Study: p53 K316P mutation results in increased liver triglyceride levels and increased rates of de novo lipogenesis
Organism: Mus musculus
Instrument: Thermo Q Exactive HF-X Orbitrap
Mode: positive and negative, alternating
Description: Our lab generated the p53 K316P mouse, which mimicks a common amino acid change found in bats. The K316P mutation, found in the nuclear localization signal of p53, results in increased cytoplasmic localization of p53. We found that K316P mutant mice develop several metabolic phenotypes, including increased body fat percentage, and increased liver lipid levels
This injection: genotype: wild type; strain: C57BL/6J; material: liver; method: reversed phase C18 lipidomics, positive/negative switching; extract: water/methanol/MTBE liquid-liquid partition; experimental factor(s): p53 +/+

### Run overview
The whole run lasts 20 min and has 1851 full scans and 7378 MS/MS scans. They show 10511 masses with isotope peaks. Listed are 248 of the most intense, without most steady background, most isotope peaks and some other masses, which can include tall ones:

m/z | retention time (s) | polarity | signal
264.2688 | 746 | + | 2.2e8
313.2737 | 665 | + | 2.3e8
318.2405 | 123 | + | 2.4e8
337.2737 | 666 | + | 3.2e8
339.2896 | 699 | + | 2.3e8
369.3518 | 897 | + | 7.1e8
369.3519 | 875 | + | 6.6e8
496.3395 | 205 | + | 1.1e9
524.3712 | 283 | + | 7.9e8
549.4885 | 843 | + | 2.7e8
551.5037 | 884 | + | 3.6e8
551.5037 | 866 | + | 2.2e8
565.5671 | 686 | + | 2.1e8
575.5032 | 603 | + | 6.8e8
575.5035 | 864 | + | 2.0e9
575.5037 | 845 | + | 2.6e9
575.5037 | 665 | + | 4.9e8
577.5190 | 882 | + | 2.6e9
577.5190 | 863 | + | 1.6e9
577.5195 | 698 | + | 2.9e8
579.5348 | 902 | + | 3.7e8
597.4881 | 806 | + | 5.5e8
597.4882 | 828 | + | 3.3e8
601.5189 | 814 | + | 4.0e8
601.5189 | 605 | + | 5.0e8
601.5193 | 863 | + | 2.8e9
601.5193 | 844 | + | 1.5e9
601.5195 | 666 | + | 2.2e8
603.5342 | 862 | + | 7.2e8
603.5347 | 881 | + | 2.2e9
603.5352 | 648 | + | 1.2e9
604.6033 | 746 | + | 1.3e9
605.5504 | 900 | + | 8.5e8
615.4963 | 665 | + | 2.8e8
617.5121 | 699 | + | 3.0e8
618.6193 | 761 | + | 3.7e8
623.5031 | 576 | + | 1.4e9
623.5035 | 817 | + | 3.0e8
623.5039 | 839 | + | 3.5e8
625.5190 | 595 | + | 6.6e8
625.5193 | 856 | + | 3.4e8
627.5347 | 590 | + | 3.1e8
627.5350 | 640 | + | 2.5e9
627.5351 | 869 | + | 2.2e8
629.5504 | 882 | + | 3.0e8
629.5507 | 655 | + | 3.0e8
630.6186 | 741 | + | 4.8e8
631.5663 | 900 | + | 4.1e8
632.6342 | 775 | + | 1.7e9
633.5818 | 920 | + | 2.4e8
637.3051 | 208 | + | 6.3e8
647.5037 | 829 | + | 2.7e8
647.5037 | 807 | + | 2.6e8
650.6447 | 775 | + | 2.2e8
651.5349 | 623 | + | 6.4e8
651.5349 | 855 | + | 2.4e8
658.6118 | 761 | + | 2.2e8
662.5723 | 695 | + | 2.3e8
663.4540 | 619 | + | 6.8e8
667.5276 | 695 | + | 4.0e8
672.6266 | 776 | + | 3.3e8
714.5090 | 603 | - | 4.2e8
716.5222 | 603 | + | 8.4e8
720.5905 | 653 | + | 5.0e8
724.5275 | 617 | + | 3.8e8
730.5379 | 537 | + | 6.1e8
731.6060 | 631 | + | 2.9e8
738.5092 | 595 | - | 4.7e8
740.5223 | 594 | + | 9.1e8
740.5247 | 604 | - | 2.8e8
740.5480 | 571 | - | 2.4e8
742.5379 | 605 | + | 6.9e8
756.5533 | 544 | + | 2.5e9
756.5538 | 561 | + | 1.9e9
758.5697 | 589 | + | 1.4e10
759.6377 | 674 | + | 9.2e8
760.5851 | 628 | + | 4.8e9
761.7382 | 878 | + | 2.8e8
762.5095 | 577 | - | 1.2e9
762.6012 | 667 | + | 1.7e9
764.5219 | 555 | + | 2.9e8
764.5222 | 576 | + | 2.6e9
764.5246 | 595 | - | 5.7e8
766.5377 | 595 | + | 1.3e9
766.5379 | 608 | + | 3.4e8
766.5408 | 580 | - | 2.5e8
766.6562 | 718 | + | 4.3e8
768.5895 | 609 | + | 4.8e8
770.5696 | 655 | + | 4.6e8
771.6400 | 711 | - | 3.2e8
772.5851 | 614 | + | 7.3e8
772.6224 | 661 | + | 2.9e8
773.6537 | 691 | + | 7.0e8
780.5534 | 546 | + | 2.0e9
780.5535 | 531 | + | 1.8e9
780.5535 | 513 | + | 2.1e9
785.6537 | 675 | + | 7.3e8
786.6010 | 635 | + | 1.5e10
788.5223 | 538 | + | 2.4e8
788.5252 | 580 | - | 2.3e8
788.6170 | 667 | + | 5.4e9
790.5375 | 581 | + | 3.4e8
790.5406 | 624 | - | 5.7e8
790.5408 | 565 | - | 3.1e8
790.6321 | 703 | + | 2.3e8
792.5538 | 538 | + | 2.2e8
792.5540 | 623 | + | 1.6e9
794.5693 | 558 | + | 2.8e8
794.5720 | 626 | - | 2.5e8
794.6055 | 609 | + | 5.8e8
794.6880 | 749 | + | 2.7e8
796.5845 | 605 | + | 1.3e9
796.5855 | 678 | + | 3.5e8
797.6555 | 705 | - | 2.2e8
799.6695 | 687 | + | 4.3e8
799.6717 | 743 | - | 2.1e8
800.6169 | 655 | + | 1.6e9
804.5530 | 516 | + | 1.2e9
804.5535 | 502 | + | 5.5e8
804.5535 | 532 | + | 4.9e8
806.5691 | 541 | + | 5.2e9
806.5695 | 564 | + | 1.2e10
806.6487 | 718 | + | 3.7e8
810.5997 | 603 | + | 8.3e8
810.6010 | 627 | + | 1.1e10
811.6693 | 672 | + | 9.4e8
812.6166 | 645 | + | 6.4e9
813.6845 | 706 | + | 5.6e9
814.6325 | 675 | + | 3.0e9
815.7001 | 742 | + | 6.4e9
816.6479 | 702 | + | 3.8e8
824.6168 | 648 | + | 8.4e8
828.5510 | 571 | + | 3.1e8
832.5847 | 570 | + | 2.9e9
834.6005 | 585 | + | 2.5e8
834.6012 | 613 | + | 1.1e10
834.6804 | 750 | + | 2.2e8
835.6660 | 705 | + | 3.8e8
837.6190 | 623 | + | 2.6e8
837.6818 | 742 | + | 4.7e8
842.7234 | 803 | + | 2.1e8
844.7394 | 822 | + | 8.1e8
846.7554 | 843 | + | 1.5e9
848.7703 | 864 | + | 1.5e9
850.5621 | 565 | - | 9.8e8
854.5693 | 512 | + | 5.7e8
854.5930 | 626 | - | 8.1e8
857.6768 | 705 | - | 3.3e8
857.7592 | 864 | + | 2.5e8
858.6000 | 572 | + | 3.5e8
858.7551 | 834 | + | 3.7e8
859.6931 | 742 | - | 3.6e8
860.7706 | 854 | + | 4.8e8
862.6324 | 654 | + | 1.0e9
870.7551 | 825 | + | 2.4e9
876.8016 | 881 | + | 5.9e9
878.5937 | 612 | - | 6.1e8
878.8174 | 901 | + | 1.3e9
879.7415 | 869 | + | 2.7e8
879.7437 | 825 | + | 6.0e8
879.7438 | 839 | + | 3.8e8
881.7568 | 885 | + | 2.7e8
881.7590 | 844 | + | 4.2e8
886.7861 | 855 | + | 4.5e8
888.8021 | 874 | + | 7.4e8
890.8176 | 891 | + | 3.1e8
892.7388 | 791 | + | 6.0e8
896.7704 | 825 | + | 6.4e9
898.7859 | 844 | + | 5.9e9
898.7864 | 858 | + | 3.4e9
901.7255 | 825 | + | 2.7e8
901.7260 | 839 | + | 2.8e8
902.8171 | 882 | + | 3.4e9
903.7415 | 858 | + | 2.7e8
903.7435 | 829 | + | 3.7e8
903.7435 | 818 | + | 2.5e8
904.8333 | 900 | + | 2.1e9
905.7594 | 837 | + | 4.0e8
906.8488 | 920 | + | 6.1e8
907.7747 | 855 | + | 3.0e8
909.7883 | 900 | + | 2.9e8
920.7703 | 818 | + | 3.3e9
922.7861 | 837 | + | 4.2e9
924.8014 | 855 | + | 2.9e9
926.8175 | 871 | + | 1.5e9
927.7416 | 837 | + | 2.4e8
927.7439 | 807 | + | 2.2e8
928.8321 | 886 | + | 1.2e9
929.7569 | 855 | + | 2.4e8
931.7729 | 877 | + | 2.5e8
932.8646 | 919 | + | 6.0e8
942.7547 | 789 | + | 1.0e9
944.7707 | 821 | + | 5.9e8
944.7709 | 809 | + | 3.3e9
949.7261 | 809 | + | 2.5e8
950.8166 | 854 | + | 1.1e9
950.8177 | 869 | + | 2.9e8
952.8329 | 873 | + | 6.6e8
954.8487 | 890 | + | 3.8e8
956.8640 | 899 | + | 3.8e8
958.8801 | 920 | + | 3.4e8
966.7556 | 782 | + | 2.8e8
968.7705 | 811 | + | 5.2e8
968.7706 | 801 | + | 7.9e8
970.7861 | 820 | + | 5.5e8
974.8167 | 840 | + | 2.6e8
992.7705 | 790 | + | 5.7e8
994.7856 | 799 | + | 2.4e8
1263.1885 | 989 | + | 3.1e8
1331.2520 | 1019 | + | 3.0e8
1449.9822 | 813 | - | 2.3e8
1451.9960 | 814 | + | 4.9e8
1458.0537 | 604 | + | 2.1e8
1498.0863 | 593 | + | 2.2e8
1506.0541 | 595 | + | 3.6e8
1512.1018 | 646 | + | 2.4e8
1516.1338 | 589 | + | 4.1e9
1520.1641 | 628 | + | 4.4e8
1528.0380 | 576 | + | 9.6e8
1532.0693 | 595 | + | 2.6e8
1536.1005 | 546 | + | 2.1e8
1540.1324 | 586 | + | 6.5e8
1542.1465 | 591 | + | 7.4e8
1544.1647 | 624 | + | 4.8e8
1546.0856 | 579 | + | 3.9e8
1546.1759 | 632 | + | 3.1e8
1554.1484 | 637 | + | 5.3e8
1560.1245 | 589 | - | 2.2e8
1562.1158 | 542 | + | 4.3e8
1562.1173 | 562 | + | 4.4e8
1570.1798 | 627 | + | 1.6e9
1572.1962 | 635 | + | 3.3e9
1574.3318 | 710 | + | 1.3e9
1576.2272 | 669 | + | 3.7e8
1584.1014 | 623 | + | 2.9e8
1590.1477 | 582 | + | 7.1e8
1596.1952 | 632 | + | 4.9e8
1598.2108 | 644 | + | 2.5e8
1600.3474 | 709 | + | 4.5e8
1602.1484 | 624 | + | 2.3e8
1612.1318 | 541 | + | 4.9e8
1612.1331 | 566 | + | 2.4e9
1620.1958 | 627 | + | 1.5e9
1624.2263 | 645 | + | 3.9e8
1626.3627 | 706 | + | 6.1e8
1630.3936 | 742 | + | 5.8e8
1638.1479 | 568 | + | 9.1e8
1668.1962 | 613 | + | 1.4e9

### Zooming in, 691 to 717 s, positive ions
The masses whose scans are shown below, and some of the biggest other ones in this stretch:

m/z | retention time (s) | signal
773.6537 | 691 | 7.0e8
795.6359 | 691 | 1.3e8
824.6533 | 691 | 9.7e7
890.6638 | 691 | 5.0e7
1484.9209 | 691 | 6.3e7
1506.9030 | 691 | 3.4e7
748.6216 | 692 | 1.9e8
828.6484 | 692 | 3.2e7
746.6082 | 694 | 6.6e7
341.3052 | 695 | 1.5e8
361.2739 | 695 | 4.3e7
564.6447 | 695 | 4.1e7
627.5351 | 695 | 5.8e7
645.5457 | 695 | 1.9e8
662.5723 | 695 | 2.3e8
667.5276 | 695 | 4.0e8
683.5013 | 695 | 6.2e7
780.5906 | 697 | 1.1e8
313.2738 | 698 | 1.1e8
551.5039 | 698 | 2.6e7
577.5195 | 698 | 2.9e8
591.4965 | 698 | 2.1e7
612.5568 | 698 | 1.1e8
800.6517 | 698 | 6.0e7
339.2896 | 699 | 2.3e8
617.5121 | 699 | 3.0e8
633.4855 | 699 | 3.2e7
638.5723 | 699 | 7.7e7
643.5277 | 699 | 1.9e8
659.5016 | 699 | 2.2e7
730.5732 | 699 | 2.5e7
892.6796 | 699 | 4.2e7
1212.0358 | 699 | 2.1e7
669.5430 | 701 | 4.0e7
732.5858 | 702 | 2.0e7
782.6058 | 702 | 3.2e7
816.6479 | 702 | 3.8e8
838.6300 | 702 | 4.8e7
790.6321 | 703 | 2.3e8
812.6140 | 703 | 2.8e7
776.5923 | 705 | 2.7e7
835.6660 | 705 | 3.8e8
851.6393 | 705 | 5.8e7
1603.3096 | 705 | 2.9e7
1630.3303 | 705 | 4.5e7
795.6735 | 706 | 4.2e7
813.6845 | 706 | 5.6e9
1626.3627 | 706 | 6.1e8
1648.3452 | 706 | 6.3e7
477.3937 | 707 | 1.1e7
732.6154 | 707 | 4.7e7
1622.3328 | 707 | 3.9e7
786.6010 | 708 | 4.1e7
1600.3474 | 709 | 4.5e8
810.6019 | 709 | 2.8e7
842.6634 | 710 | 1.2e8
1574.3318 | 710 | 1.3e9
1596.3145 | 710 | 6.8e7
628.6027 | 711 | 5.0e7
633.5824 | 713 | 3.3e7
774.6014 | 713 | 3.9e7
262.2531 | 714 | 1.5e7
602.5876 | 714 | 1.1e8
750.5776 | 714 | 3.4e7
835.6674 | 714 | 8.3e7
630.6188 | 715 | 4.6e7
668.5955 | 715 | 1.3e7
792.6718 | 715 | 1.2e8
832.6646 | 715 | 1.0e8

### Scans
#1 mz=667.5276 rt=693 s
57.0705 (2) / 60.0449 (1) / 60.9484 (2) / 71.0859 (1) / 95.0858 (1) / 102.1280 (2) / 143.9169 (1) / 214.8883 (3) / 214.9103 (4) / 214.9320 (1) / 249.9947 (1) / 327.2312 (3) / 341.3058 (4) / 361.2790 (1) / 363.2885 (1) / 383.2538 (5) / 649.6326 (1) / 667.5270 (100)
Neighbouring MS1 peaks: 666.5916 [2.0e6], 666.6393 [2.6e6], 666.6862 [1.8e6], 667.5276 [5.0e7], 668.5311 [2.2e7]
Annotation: Composition C41H72NaO5+; not identified further. This ion alone may not settle the call.

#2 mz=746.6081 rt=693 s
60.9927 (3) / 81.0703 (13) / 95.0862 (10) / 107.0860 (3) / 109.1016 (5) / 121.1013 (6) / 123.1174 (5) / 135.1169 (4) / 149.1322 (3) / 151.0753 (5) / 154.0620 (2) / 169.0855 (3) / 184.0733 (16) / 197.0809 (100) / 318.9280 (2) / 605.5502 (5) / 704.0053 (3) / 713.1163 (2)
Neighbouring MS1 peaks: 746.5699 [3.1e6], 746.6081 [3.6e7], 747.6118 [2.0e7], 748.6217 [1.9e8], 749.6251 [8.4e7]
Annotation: [M+NH4]+ of C49H76O4, probably ubiquinol-8, COc1c(O)c(C)c(CC=C(C)CCC=C(C)CCC=C(C)CCC=C(C)CCC=C(C)CCC=C(C)CCC=C(C)CCC=C(C)C)c(O)c1OC. Likely class: Prenol lipids.
Ranked candidates for C49H76O4 [M+NH4]+:
  ubiquinol-8, COc1c(O)c(C)c(CC=C(C)CCC=C(C)CCC=C(C)CCC=C(C)CCC=C(C)CCC=C(C)CCC=C(C)CCC=C(C)C)c(O)c1OC 0.73
  other 0.27
Assigned peaks:
  81.0703 C6H9+
  95.0862 C7H11+
  109.1016 C8H13+
  121.1013 C9H13+
  123.1174 C9H15+ from *C=C(C)CCC=C(C)C
  151.0753 C9H11O2+
  197.0809 C10H13O4+ from *Cc1c(C)c(O)c(OC)c(OC)c1O
  605.5502 C39H73O4+

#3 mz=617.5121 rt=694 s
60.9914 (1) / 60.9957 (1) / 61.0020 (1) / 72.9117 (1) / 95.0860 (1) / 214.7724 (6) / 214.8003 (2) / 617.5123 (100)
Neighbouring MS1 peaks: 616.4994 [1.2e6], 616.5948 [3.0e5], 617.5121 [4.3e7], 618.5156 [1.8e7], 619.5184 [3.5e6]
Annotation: Composition C37H70NaO5+; not identified further. This ion alone may not settle the call.

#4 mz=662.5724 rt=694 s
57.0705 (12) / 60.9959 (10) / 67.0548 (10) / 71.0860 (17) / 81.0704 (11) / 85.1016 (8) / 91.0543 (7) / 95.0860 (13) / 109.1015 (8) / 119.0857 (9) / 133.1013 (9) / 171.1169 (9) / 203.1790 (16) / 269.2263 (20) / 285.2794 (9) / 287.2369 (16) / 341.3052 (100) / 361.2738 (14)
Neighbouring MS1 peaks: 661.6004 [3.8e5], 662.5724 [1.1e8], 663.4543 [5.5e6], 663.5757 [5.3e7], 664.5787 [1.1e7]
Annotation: Elutes with scan 1, and together they fit one molecule, C41H72O5, as [M+Na]+ there and [M+NH4]+ here. Level 3: C41H72O5 | [M+NH4]+ | DG 18:0_20:4 or isomer. (diacylglycerol).
Assigned peaks:
  91.0543 C7H7+
  95.0860 C7H11+
  109.1015 C8H13+
  119.0857 C9H11+
  133.1013 C10H13+
  171.1169 C13H15+
  269.2263 C20H29+
  285.2794 C18H37O2+
  287.2369 C20H31O+
  341.3052 C21H41O3+
  361.2738 C23H37O3+

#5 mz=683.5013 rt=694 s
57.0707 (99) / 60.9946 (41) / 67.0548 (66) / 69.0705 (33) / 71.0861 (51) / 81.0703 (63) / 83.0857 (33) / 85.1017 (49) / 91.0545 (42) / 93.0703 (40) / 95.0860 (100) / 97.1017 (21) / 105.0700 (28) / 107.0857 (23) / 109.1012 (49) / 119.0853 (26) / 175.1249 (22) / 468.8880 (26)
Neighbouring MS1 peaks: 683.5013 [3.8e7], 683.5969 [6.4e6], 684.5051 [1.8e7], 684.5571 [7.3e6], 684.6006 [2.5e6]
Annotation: Elutes with scan 4, and together they fit one molecule, C41H72O5, as [M+NH4]+ there and [M+K]+ here. So this ion is probably C41H72KO5+.
Assigned peaks:
  57.0707 C4H9+
  67.0548 C5H7+
  69.0705 C5H9+
  71.0861 C5H11+
  81.0703 C6H9+
  83.0857 C6H11+
  85.1017 C6H13+
  91.0545 C7H7+
  93.0703 C7H9+
  95.0860 C7H11+
  97.1017 C7H13+
  105.0700 C8H9+
  107.0857 C8H11+
  109.1012 C8H13+
  119.0853 C9H11+

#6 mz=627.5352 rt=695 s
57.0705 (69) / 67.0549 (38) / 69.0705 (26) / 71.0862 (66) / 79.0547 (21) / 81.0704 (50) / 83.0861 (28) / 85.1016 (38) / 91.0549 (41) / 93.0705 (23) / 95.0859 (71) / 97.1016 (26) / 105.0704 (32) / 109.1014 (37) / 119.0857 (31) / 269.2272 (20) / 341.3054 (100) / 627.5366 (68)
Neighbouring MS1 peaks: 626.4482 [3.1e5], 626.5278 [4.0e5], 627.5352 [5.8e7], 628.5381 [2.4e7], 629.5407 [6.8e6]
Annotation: Ion formula probably C41H71O4+.
Assigned peaks:
  57.0705 C4H9+
  67.0549 C5H7+
  69.0705 C5H9+
  71.0862 C5H11+
  79.0547 C6H7+
  81.0704 C6H9+
  83.0861 C6H11+
  85.1016 C6H13+
  91.0549 C7H7+
  93.0705 C7H9+
  95.0859 C7H11+
  97.1016 C7H13+
  105.0704 C8H9+
  109.1014 C8H13+
  119.0857 C9H11+
  269.2272 C20H29+
  341.3054 C21H41O3+
  627.5366 precursor

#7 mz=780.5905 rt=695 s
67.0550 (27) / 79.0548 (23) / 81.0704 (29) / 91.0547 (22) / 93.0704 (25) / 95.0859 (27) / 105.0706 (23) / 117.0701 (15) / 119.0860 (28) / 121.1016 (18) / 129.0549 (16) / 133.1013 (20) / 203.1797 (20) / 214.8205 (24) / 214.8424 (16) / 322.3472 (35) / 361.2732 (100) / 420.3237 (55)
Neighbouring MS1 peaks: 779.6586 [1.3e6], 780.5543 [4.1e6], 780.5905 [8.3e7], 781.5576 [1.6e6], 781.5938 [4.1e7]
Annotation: Composition C45H83NO7P+; not identified further. Likely class: Glycerophospholipids.
Assigned peaks:
  67.0550 C5H7+
  79.0548 C6H7+
  81.0704 C6H9+
  91.0547 C7H7+
  93.0704 C7H9+
  95.0859 C7H11+
  105.0706 C8H9+
  117.0701 C9H9+
  119.0860 C9H11+
  121.1016 C9H13+
  129.0549 C6H9O3+
  133.1013 C10H13+
  203.1797 C15H23+
  322.3472 C22H44N+
  420.3237 C22H47NO4P+

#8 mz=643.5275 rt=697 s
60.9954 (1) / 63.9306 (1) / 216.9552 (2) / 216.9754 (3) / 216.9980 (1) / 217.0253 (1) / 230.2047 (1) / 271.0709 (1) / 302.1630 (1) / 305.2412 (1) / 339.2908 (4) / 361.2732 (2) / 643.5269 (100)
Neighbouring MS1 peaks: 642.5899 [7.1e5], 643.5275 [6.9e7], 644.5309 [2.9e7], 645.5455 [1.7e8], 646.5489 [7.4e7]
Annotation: Ion formula probably C39H72NaO5+.

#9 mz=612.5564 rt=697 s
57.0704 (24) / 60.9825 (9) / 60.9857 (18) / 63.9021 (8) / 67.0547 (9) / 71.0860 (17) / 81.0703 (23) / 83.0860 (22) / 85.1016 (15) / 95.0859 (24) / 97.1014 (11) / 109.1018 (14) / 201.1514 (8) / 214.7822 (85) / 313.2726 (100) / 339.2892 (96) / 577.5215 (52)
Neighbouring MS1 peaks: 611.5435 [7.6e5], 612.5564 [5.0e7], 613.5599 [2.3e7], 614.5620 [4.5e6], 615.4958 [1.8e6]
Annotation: Elutes with scan 3, and the two masses fit one molecule, C37H70O5, as [M+Na]+ there and [M+NH4]+ here. Level 3: DG 16:0_18:1 | C37H70O5 | [M+NH4]+.
Assigned peaks:
  57.0704 C4H9+
  67.0547 C5H7+
  71.0860 C5H11+
  81.0703 C6H9+
  83.0860 C6H11+
  85.1016 C6H13+
  95.0859 C7H11+
  97.1014 C7H13+
  109.1018 C8H13+
  339.2892 C21H39O3+
  577.5215 C37H69O4+ (H2O + NH3 lost)

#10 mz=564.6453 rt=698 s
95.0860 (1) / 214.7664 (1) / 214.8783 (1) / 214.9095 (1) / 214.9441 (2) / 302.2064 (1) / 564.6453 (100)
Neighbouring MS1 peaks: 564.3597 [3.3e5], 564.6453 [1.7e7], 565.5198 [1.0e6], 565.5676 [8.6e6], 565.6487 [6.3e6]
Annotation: Reads as inorganic or metal-containing ion.

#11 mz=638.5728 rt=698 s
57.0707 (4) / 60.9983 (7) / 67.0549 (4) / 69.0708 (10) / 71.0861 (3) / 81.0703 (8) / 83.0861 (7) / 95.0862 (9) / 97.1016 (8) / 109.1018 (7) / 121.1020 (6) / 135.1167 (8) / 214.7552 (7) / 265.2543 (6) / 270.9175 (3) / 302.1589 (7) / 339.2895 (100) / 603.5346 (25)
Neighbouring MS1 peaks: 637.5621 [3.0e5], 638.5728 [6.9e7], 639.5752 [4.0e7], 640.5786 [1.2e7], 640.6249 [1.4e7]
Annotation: Comes out with scan 8, and together they fit one molecule, C39H72O5, as [M+Na]+ there and [M+NH4]+ here. Level 3: DG 18:1_18:1 | C39H72O5 | [M+NH4]+.
Assigned peaks:
  67.0549 C5H7+
  69.0708 C5H9+
  81.0703 C6H9+
  83.0861 C6H11+
  95.0862 C7H11+
  97.1016 C7H13+
  109.1018 C8H13+
  121.1020 C9H13+
  135.1167 C10H15+
  265.2543 C18H33O+
  339.2895 C21H39O3+
  603.5346 C39H71O4+ (H2O + NH3 lost)

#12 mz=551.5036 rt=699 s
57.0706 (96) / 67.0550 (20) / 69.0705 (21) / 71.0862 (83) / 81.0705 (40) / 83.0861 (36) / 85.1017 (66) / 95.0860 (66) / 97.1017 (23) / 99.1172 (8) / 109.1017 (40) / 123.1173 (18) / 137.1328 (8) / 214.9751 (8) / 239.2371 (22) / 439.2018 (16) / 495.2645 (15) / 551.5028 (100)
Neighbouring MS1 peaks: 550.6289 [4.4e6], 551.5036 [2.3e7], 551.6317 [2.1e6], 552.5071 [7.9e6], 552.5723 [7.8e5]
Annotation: Ion formula probably C35H67O4+.
Assigned peaks:
  57.0706 C4H9+
  67.0550 C5H7+
  69.0705 C5H9+
  71.0862 C5H11+
  81.0705 C6H9+
  83.0861 C6H11+
  85.1017 C6H13+
  95.0860 C7H11+
  97.1017 C7H13+
  99.1172 C7H15+
  109.1017 C8H13+
  123.1173 C9H15+
  137.1328 C10H17+
  239.2371 C16H31O+
  551.5028 precursor

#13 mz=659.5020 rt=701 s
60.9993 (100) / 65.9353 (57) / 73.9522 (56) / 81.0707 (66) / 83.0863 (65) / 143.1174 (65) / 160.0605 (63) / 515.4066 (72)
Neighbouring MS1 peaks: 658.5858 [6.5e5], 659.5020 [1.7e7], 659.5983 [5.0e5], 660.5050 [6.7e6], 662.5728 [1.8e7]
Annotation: Comes out with scan 11, and the two masses fit one molecule, C39H72O5, as [M+NH4]+ there and [M+K]+ here. That would make the ion C39H72KO5+.

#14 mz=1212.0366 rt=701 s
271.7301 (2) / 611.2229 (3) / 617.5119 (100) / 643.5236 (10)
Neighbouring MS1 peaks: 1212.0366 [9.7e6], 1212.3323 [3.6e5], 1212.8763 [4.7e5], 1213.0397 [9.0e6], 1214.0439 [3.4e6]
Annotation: Appears at about the same time as scan 9, and together they fit one molecule, C37H70O5, as [M+NH4]+ there and [2M+Na]+ here. So this ion is probably C74H140NaO10+.

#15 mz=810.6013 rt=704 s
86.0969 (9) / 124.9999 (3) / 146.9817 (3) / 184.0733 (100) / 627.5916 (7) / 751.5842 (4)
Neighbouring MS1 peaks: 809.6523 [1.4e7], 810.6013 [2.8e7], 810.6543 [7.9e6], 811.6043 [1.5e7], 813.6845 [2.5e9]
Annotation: Likely formula C46H84NO8P ([M+H]+, ion C46H85NO8P+). Likely class: Glycerophospholipids.
Assigned peaks:
  86.0969 C5H12N+
  184.0733 C5H15NO4P+
  627.5916 C39H79O5+

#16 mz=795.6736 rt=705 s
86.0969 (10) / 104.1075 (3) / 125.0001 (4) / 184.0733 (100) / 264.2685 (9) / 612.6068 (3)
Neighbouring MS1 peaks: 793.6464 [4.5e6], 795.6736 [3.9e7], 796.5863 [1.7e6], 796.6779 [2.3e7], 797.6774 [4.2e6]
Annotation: Likely the lipid SM 42:2;O2 (C47H93N2O6P, [M+H-H2O]+). This ion alone may not settle the call.
Assigned peaks:
  86.0969 C5H12N+
  125.0001 C2H6O4P+
  184.0733 C5H15NO4P+
  264.2685 C18H34N+

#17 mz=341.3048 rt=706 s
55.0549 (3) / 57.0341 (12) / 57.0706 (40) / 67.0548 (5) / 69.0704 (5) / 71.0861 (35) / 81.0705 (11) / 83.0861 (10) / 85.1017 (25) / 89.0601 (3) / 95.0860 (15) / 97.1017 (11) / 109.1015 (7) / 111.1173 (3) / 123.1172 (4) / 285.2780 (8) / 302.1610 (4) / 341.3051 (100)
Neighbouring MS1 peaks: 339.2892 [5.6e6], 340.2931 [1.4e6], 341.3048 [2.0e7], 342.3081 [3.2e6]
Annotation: This mass peaks at the same time as that of scan 4, which has this ion among its fragments, so it may be a piece formed before the scan. From this scan alone: Lipid MG 18:0 (C21H42O4, [M+H-H2O]+); chains and positions are not fixed.
Assigned peaks:
  55.0549 C4H7+
  57.0341 C3H5O+
  57.0706 C4H9+
  67.0548 C5H7+
  69.0704 C5H9+
  71.0861 C5H11+
  81.0705 C6H9+
  83.0861 C6H11+
  85.1017 C6H13+
  95.0860 C7H11+
  97.1017 C7H13+
  109.1015 C8H13+
  111.1173 C8H15+
  123.1172 C9H15+
  341.3051 precursor

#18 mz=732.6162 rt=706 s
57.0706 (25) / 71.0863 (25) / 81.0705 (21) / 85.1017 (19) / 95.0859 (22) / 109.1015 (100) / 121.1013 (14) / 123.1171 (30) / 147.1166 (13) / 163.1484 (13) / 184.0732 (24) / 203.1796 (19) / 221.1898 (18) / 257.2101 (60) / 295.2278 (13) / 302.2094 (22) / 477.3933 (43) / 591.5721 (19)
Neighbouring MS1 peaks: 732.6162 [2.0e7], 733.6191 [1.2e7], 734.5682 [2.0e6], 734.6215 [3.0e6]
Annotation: Ion formula probably C45H82NO6+.
Assigned peaks:
  57.0706 C4H9+
  71.0863 C5H11+
  81.0705 C6H9+
  85.1017 C6H13+
  95.0859 C7H11+
  109.1015 C8H13+
  121.1013 C9H13+
  123.1171 C9H15+
  147.1166 C11H15+
  163.1484 C12H19+
  203.1796 C15H23+
  221.1898 C15H25O+
  295.2278 C18H31O3+
  477.3933 C30H53O4+
  591.5721 C39H75O3+

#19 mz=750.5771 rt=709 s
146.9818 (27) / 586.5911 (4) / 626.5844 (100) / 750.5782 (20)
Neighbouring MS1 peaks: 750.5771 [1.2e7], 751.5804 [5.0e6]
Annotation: Candidate ion formulas, none certain: C42H82NNaO6P+ 0.41.

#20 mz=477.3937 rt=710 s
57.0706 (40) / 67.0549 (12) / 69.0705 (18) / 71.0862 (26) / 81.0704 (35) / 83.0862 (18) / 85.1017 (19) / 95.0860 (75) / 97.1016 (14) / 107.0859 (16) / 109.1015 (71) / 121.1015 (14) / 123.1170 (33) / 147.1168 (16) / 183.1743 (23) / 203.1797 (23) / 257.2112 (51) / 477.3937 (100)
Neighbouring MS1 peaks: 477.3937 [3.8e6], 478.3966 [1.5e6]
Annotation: Elutes with scan 18, which has this ion among its fragments, so it may be a piece broken off in the ion source. From this scan alone: Composition C30H53O4+; not identified further.
Assigned peaks:
  57.0706 C4H9+
  67.0549 C5H7+
  69.0705 C5H9+
  71.0862 C5H11+
  81.0704 C6H9+
  83.0862 C6H11+
  85.1017 C6H13+
  95.0860 C7H11+
  97.1016 C7H13+
  107.0859 C8H11+
  109.1015 C8H13+
  121.1015 C9H13+
  123.1170 C9H15+
  147.1168 C11H15+
  183.1743 C12H23O+
  203.1797 C15H23+
  257.2112 C15H29O3+
  477.3937 precursor

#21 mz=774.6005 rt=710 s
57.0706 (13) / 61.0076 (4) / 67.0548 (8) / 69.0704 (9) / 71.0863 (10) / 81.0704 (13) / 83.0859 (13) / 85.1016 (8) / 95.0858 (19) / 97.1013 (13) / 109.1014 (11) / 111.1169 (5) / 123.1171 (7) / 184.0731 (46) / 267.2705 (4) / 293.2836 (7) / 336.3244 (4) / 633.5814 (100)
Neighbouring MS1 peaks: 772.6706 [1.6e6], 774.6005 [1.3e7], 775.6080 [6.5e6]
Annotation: Composition C43H85NO8P+; not identified further. Likely class: Glycerophospholipids.
Assigned peaks:
  57.0706 C4H9+
  67.0548 C5H7+
  69.0704 C5H9+
  71.0863 C5H11+
  81.0704 C6H9+
  83.0859 C6H11+
  85.1016 C6H13+
  95.0858 C7H11+
  97.1013 C7H13+
  109.1014 C8H13+
  111.1169 C8H15+
  123.1171 C9H15+
  184.0731 C5H15NO4P+
  293.2836 C20H37O+
  633.5814 C41H77O4+

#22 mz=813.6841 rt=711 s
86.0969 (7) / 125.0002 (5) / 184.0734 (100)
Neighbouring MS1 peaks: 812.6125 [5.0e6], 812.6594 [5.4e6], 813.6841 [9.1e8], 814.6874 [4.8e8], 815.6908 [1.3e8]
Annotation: [M+H]+ of SM 42:2;O2, C47H93N2O6P (rule-based lipid annotation).
Assigned peaks:
  86.0969 C5H12N+
  125.0002 C2H6O4P+
  184.0734 C5H15NO4P+

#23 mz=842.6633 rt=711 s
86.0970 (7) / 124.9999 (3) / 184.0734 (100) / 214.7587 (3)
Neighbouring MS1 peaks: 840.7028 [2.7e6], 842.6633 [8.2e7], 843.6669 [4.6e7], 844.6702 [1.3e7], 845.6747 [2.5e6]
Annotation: Lipid: PC 40:2 (C48H92NO8P, [M+H]+).
Assigned peaks:
  86.0970 C5H12N+
  184.0734 C5H15NO4P+

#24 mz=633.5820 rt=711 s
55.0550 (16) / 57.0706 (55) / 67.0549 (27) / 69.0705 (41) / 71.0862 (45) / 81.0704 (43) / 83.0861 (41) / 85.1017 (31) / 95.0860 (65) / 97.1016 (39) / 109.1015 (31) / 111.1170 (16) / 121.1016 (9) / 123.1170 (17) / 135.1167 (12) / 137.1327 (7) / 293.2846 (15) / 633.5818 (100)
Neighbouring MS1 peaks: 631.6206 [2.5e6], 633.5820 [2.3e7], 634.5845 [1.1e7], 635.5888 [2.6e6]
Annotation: Comes out with scan 21, which has this ion among its fragments, so it may be a piece formed before the scan. Without that clue: Composition C41H77O4+; not identified further. Likely class: Glycerolipids.
Assigned peaks:
  55.0550 C4H7+
  57.0706 C4H9+
  67.0549 C5H7+
  69.0705 C5H9+
  71.0862 C5H11+
  81.0704 C6H9+
  83.0861 C6H11+
  85.1017 C6H13+
  95.0860 C7H11+
  97.1016 C7H13+
  109.1015 C8H13+
  111.1170 C8H15+
  121.1016 C9H13+
  123.1170 C9H15+
  135.1167 C10H15+
  137.1327 C10H17+
  293.2846 C20H37O+
  633.5818 precursor

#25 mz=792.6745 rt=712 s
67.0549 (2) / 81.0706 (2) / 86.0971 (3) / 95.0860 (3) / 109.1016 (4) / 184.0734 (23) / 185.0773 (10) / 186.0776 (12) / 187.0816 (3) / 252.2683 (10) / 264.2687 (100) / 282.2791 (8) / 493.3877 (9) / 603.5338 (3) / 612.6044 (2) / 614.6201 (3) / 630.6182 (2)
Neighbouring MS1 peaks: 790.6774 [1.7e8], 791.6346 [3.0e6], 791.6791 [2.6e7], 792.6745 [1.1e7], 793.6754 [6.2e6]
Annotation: Lipid HexCer 42:2;O2 (C48H91NO8, [M+H-H2O]+); chains and positions are not fixed.
Assigned peaks:
  109.1016 C8H13+
  186.0776 C8H12NO4+
  252.2683 C17H34N+
  264.2687 C18H34N+
  282.2791 C18H36NO+

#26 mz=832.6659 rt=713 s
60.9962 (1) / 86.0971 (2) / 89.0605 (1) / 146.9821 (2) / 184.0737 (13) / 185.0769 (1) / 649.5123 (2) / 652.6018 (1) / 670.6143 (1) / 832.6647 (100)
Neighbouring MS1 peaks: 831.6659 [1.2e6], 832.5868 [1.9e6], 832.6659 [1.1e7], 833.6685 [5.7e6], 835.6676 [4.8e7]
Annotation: Low-mass fragments fit 89.0605 C4H9O2+, 86.0971 C5H12N+.

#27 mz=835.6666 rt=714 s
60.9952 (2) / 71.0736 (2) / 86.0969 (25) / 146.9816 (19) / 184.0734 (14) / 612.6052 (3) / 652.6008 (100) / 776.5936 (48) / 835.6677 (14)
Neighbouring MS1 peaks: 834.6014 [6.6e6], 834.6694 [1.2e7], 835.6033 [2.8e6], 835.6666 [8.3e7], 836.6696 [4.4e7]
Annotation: Lipid SM 42:2;O2 (C47H93N2O6P, [M+Na]+); chains and positions are not fixed.
Assigned peaks:
  86.0969 C5H12N+
  652.6008 C42H79NNaO2+
  776.5936 C44H84NNaO6P+ (C3H9N lost)
  835.6677 precursor

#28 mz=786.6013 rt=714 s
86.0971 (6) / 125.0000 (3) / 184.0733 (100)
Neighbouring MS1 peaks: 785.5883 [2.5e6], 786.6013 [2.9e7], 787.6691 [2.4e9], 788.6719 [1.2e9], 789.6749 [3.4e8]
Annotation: PC 36:2, C44H84NO8P, [M+H]+; phosphatidylcholine by its class-specific fragments.
Assigned peaks:
  86.0971 C5H12N+
  184.0733 C5H15NO4P+

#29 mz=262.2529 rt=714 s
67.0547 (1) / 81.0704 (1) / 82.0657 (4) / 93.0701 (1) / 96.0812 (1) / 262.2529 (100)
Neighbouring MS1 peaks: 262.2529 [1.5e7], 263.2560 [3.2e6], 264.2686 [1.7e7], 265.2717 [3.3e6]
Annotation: Composition C18H32N+; not identified further.
Assigned peaks:
  67.0547 C5H7+
  81.0704 C6H9+
  82.0657 C5H8N+
  93.0701 C7H9+
  96.0812 C6H10N+
  262.2529 precursor

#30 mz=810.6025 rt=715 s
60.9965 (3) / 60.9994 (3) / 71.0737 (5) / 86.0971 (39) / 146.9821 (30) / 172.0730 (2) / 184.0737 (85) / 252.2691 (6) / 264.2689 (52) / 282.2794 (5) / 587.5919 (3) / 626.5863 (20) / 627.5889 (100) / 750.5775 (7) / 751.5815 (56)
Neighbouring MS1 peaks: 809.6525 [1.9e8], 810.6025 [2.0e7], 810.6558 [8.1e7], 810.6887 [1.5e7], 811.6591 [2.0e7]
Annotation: Likely formula C46H84NO8P ([M+H]+, ion C46H85NO8P+). Likely class: Glycerophospholipids. The spectrum may be mixed.
Ranked candidates for C46H84NO8P [M+H]+:
  CCCCCC=CCC=CCC=CCC=CCCCCCC(=O)OC(COC(=O)CCCCCCCCCCCCCCCCC)COP(=O)(O)OCCNC 0.05
  CCCCCC=CCC=CCC=CCC=CCCCC(=O)OC(COC(=O)CCCCCCCCCCCCCCCCCCC)COP(=O)(O)OCCNC 0.04
  other 0.91
Assigned peaks:
  86.0971 C5H12N+
  184.0737 C5H15NO4P+
  252.2691 C17H34N+
  264.2689 C18H34N+
  282.2794 C18H36NO+

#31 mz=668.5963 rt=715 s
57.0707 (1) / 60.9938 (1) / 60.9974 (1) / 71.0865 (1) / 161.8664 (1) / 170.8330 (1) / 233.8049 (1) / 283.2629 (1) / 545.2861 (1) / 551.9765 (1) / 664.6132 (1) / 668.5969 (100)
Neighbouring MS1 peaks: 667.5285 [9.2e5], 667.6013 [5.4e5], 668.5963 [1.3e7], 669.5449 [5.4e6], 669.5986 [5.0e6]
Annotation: Composition C42H79NNaO3+; not identified further. This ion alone may not settle the call.

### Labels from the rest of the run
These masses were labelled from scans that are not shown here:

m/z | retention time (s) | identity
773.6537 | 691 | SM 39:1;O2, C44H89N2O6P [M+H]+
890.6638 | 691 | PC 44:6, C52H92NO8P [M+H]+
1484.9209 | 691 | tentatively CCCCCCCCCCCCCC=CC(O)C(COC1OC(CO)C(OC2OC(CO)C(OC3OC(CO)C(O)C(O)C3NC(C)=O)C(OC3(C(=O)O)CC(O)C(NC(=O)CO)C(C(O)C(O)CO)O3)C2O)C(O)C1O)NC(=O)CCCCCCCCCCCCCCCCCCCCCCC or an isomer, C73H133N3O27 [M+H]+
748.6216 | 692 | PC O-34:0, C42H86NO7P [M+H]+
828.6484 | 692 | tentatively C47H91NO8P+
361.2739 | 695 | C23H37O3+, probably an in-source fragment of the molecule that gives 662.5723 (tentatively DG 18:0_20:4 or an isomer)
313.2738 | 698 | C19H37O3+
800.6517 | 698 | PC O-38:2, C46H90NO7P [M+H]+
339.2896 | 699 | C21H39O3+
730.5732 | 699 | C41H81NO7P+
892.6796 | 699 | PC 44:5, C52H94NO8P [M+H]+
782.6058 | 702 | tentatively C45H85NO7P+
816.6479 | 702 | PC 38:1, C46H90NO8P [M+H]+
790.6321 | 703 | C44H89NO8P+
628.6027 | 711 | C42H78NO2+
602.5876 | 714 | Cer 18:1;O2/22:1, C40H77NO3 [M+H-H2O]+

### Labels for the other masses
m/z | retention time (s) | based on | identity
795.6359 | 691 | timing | probably [M+Na]+ of the molecule that gives 773.6537 (SM 39:1;O2)
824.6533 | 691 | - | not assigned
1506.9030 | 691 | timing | probably [M+Na]+ of the molecule that gives 1484.9209 (C73H133N3O27)
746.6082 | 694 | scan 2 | likely ubiquinol-8, C49H76O4 [M+NH4]+
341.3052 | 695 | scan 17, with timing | MG 18:0, C21H42O4 [M+H-H2O]+, though it may just be an in-source fragment of the molecule that gives 662.5723 (tentatively DG 18:0_20:4 or an isomer)
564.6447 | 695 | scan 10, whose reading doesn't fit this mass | not assigned
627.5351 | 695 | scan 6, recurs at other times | tentatively C41H71O4+ (perhaps background, or a peak's tail)
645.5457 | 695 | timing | probably [M+H]+ of the molecule that gives 662.5723 (tentatively DG 18:0_20:4 or an isomer)
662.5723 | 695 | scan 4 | tentatively DG 18:0_20:4 or an isomer, C41H72O5 [M+NH4]+
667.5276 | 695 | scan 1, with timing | probably [M+Na]+ of the molecule that gives 662.5723 (tentatively DG 18:0_20:4 or an isomer)
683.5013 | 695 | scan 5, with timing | probably [M+K]+ of the molecule that gives 662.5723 (tentatively DG 18:0_20:4 or an isomer)
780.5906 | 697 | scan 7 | C45H83NO7P+
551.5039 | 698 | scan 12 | tentatively C35H67O4+
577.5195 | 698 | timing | probably [M+H-H2O]+ of the molecule that gives 612.5568 (DG 16:0_18:1)
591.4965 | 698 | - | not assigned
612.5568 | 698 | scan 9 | DG 16:0_18:1, C37H70O5 [M+NH4]+
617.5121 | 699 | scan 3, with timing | probably [M+Na]+ of the molecule that gives 612.5568 (DG 16:0_18:1)
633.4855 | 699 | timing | probably [M+K]+ of the molecule that gives 612.5568 (DG 16:0_18:1)
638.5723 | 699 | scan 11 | DG 18:1_18:1, C39H72O5 [M+NH4]+
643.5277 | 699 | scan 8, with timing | probably [M+Na]+ of the molecule that gives 638.5723 (DG 18:1_18:1)
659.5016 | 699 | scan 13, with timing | probably [M+K]+ of the molecule that gives 638.5723 (DG 18:1_18:1)
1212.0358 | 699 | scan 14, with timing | probably [2M+Na]+ of the molecule that gives 612.5568 (DG 16:0_18:1)
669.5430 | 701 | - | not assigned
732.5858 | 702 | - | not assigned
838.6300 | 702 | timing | probably [M+Na]+ of the molecule that gives 816.6479 (PC 38:1)
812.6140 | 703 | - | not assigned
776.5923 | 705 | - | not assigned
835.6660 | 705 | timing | probably [M+Na]+ of the molecule that gives 813.6845 (SM 42:2;O2)
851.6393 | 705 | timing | probably [M+K]+ of the molecule that gives 813.6845 (SM 42:2;O2)
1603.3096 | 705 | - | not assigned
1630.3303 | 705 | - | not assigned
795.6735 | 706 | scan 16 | likely SM 42:2;O2, C47H93N2O6P [M+H-H2O]+
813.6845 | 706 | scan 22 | SM 42:2;O2, C47H93N2O6P [M+H]+
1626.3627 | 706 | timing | probably [2M+H]+ of the molecule that gives 813.6845 (SM 42:2;O2)
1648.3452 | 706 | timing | probably [2M+Na]+ of the molecule that gives 813.6845 (SM 42:2;O2)
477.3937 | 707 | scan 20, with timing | C30H53O4+, probably an in-source fragment of the molecule that gives 732.6154 (tentatively C45H82NO6+)
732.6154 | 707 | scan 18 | tentatively C45H82NO6+
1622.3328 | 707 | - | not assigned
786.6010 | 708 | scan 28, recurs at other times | PC 36:2, C44H84NO8P [M+H]+ (perhaps background, or a peak's tail)
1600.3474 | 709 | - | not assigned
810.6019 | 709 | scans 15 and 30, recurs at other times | probably C46H84NO8P [M+H]+ (perhaps background, or a peak's tail)
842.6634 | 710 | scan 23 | PC 40:2, C48H92NO8P [M+H]+
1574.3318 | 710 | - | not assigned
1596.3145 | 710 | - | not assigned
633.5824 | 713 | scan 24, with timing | C41H77O4+, probably an in-source fragment of the molecule that gives 774.6014 (C43H85NO8P+)
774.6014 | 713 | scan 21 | C43H85NO8P+
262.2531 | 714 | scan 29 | C18H32N+
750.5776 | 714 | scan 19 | not assigned
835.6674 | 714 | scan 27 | SM 42:2;O2, C47H93N2O6P [M+Na]+
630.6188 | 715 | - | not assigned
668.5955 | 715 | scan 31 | probably C42H79NNaO3+
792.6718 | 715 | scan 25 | HexCer 42:2;O2, C48H91NO8 [M+H-H2O]+
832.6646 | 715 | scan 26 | not assigned

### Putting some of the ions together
- At 691 s, 2 masses probably come from one molecule, SM 39:1;O2 (C44H89N2O6P): 773.6537 [M+H]+ and 795.6359 [M+Na]+.
- At 691 s, 2 masses probably come from one molecule, tentatively CCCCCCCCCCCCCC=CC(O)C(COC1OC(CO)C(OC2OC(CO)C(OC3OC(CO)C(O)C(O)C3NC(C)=O)C(OC3(C(=O)O)CC(O)C(NC(=O)CO)C(C(O)C(O)CO)O3)C2O)C(O)C1O)NC(=O)CCCCCCCCCCCCCCCCCCCCCCC or an isomer (C73H133N3O27): 1484.9209 [M+H]+ and 1506.9030 [M+Na]+.
- At 695 s, 5 masses probably come from one molecule, tentatively DG 18:0_20:4 or an isomer (C41H72O5): 662.5723 [M+NH4]+, 645.5457 [M+H]+, 667.5276 [M+Na]+, 683.5013 [M+K]+ and 361.2739 fragment.
- At 698 s, 5 masses probably come from one molecule, DG 16:0_18:1 (C37H70O5): 612.5568 [M+NH4]+, 617.5121 [M+Na]+, 633.4855 [M+K]+, 577.5195 [M+H-H2O]+ and 1212.0358 [2M+Na]+.
- At 699 s, 3 masses probably come from one molecule, DG 18:1_18:1 (C39H72O5): 638.5723 [M+NH4]+, 643.5277 [M+Na]+ and 659.5016 [M+K]+.
- At 702 s, 2 masses probably come from one molecule, PC 38:1 (C46H90NO8P): 816.6479 [M+H]+ and 838.6300 [M+Na]+.
- At 706 s, 5 masses probably come from one molecule, SM 42:2;O2 (C47H93N2O6P): 813.6845 [M+H]+, 835.6660 [M+Na]+, 851.6393 [M+K]+, 1626.3627 [2M+H]+ and 1648.3452 [2M+Na]+.